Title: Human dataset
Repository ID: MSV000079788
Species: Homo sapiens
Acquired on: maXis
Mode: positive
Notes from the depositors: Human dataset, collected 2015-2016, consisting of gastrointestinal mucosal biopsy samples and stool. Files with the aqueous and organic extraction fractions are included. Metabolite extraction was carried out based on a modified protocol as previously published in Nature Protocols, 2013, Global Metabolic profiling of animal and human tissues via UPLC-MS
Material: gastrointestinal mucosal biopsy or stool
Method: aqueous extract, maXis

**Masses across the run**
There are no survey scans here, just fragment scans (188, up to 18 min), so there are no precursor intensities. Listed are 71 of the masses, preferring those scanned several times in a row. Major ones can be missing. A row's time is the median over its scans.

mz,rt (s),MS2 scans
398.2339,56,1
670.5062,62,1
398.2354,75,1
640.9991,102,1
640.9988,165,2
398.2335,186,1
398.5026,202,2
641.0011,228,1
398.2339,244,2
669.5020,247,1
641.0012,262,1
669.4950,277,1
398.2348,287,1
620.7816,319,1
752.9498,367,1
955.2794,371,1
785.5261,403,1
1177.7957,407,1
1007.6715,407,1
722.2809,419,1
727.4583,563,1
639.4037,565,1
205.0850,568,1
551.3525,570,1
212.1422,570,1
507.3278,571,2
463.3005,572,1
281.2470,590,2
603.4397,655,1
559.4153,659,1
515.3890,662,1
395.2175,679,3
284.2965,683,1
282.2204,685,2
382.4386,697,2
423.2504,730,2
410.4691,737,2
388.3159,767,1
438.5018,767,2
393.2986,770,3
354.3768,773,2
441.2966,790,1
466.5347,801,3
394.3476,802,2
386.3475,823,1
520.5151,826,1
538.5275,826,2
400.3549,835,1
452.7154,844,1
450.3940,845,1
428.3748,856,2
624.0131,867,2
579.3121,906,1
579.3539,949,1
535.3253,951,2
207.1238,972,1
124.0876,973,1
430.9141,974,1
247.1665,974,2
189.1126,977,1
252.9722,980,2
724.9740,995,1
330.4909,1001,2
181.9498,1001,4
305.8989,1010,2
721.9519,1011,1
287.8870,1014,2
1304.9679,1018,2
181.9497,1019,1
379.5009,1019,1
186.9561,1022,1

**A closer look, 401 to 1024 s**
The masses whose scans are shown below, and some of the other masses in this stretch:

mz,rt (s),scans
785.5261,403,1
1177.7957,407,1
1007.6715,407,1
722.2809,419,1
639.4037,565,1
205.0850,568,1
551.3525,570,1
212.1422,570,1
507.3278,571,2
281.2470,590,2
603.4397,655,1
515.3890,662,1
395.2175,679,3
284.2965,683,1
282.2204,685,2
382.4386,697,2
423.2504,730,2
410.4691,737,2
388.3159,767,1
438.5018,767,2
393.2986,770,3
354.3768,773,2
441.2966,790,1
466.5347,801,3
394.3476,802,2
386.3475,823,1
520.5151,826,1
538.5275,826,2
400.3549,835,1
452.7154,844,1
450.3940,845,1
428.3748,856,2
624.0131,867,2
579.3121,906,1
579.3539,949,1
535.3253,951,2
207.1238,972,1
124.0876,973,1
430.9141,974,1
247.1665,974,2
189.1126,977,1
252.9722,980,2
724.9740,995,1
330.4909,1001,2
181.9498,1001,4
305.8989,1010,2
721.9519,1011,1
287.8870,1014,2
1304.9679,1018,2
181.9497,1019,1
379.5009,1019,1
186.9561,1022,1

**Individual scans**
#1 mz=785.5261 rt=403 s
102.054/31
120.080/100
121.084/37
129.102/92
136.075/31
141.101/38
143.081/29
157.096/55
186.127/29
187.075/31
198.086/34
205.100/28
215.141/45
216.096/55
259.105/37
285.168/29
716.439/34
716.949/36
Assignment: No annotation.

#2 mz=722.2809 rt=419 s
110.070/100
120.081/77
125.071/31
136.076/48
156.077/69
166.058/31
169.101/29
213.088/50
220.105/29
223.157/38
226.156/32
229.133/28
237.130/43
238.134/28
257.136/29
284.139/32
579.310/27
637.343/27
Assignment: No annotation.

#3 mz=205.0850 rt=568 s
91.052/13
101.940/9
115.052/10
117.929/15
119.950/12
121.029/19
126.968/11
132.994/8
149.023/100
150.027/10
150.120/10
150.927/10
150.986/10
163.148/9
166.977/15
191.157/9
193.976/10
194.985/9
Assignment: Best ion formula, uncertain: C12H13O3+.

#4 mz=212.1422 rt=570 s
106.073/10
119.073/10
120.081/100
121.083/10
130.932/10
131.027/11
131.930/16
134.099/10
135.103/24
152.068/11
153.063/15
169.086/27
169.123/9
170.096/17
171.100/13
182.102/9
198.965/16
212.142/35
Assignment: Peaks explained: 170.096 C12H12N+, 120.081 C8H10N+. Ion C15H18N+, likely [M+H]+ of C15H17N; structure open.
Structure candidates for C15H17N [M+H]+, most likely first:
N-phenyl-4-propan-2-ylaniline, CC(C)c1ccc(Nc2ccccc2)cc1: 0.31
N-phenyl-3-propan-2-ylaniline, CC(C)c1cccc(Nc2ccccc2)c1: 0.05
other: 0.64

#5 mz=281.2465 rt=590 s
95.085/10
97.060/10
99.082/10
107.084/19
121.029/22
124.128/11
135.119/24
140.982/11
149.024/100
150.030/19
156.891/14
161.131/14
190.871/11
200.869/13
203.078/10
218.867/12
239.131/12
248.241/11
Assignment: Best ion formula, uncertain: C18H33O2+. A better scan would help confirm this. Much of the strong signal is not assigned to this ion.

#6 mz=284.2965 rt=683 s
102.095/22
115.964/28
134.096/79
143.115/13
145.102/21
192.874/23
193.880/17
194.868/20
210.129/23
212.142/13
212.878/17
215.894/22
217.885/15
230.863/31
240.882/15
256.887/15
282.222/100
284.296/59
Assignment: Best ion formula, uncertain: C18H38NO+. A better scan would help confirm this. Much of the strong signal is not assigned to this ion.

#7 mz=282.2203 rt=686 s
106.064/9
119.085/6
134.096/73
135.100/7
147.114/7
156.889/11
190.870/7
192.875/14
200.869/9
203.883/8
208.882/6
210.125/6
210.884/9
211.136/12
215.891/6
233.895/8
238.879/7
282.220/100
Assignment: Peaks explained: 134.096 C9H12N+, 119.085 C9H11+, 106.064 C7H8N+. Ion C20H28N+, likely [M+H]+ of C20H27N; structure open.
Structure candidates for C20H27N [M+H]+, most likely first:
DBDPA, CC(C)(C)c1ccc(Nc2ccc(C(C)(C)C)cc2)cc1: 0.32
other: 0.68

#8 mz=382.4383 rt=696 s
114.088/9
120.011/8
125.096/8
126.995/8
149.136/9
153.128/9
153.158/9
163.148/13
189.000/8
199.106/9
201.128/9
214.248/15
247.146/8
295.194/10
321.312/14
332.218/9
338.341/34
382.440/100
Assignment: Best ion formula, uncertain: C26H56N+. A better scan would help confirm this.

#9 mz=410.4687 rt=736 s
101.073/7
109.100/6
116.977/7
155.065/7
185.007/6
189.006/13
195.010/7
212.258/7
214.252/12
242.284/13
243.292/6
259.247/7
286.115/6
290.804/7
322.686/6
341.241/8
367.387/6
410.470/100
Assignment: Best ion formula, uncertain: C28H60N+. A better scan would help confirm this.

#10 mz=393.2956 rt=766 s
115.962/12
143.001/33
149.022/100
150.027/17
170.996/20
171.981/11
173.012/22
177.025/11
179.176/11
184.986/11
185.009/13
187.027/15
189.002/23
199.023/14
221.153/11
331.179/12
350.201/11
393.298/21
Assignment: Best ion formula, uncertain: C22H42NaO4+. A better scan would help confirm this. Much of the strong signal is not assigned to this ion.

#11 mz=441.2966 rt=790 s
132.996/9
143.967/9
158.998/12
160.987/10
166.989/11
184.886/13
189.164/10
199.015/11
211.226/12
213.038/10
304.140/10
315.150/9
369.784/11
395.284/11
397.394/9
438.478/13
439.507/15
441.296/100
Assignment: Best ion formula, uncertain: C26H42NaO4+. Another ion of the same compound would help confirm this.

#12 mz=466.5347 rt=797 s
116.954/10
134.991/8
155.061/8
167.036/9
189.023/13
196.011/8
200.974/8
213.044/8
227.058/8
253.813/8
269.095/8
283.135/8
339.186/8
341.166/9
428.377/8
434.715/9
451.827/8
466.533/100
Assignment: Best ion formula, uncertain: C32H68N+. A better scan would help confirm this.

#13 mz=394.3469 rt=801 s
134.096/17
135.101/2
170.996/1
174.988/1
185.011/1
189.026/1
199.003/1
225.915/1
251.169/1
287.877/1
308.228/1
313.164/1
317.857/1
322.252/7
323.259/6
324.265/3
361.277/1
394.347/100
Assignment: Ion C28H44N+, likely [M+H]+ of C28H43N; structure open. Class: Benzene and substituted derivatives. A better scan would help confirm this.

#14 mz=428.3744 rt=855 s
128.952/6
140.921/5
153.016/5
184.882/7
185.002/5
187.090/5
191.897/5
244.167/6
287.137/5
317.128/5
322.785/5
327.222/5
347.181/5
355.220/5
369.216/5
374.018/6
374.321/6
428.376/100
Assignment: Best ion formula, uncertain: C25H50NO4+. A better scan would help confirm this.

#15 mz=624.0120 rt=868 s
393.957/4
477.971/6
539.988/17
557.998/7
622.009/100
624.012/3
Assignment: Reads as inorganic or metal-containing ion.

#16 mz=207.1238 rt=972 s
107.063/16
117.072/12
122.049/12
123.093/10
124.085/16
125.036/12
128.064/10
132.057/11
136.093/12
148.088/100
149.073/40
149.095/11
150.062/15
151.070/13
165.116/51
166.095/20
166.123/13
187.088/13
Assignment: Best ion formula, uncertain: C10H15N4O+. A better scan would help confirm this.

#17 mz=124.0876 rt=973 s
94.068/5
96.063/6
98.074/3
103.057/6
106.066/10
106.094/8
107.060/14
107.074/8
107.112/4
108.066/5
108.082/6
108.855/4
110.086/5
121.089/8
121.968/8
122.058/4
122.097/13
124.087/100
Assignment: The ion is C6H10N3+. A better scan would help confirm this.

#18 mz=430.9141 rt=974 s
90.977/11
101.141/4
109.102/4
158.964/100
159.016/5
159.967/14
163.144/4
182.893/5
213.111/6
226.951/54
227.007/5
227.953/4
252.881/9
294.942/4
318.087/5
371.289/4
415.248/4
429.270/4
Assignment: Reads as salt cluster ion. A better scan would help confirm this.

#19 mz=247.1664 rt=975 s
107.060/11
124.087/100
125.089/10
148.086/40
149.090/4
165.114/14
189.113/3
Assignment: Fragment formulas: 165.114 C8H13N4+, 148.086 C8H10N3+, 124.087 C6H10N3+, 107.060 C6H7N2+. Best ion formula, uncertain: C12H19N6+.

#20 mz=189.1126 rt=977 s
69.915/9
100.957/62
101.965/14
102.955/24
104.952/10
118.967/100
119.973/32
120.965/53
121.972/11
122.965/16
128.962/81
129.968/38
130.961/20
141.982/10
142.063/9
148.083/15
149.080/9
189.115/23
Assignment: Best ion formula, uncertain: C10H13N4+. A better scan would help confirm this. Much of the strong signal is not assigned to this ion.

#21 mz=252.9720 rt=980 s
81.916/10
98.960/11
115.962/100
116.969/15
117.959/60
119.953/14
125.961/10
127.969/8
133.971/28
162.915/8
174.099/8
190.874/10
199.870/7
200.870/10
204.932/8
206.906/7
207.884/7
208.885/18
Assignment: Reads as inorganic or metal-containing ion. A better scan would help confirm this.

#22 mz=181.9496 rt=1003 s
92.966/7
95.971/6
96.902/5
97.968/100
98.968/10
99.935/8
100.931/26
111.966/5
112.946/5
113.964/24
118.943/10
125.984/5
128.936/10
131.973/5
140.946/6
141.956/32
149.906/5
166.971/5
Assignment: Reads as inorganic or metal-containing ion.

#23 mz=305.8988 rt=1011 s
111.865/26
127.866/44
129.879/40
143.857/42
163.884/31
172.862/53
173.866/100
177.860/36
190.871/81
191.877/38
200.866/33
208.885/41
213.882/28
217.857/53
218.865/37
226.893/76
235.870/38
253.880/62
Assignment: Reads as inorganic or metal-containing ion.

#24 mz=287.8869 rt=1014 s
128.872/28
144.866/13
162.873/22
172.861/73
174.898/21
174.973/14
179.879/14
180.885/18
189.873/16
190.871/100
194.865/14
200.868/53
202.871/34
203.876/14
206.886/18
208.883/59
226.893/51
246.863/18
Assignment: Reads as inorganic or metal-containing ion. A better scan would help confirm this.

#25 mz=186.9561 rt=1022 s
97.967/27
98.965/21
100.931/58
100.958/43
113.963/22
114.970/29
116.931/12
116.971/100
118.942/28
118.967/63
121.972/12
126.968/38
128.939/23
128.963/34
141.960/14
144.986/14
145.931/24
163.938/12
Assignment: Reads as inorganic or metal-containing ion. A better scan would help confirm this.

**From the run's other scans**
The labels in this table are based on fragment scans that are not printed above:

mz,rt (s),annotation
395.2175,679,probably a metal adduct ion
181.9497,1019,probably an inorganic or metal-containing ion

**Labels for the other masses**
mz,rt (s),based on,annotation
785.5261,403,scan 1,unknown
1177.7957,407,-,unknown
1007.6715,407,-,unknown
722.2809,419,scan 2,unknown
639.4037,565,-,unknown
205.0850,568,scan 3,tentatively C12H13O3+
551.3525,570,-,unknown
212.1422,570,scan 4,probably C15H17N [M+H]+
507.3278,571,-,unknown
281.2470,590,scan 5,tentatively C18H33O2+ (the spectrum may be mixed)
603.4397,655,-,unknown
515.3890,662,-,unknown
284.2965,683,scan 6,tentatively C18H38NO+ (the spectrum may be mixed)
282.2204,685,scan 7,probably C20H27N [M+H]+
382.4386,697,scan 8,tentatively C26H56N+
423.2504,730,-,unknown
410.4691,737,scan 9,tentatively C28H60N+
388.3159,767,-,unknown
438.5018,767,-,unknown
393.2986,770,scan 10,tentatively C22H42NaO4+ (the spectrum may be mixed)
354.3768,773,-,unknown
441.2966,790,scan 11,tentatively C26H42NaO4+
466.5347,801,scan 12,tentatively C32H68N+
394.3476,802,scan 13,probably C28H43N [M+H]+
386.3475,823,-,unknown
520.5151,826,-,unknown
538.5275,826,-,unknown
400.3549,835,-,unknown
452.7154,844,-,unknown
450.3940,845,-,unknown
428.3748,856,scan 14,tentatively C25H50NO4+
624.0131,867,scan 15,probably an inorganic or metal-containing ion
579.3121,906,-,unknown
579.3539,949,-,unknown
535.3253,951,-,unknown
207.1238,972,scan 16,tentatively C10H15N4O+
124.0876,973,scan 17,probably C6H10N3+
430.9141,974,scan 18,probably a salt cluster ion
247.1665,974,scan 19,tentatively C12H19N6+
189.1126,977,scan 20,tentatively C10H13N4+ (the spectrum may be mixed)
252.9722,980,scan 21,probably an inorganic or metal-containing ion
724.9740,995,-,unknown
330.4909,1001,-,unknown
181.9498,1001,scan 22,probably an inorganic or metal-containing ion
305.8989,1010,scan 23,probably an inorganic or metal-containing ion
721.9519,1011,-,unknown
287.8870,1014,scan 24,probably an inorganic or metal-containing ion
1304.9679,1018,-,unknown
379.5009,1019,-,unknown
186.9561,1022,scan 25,probably an inorganic or metal-containing ion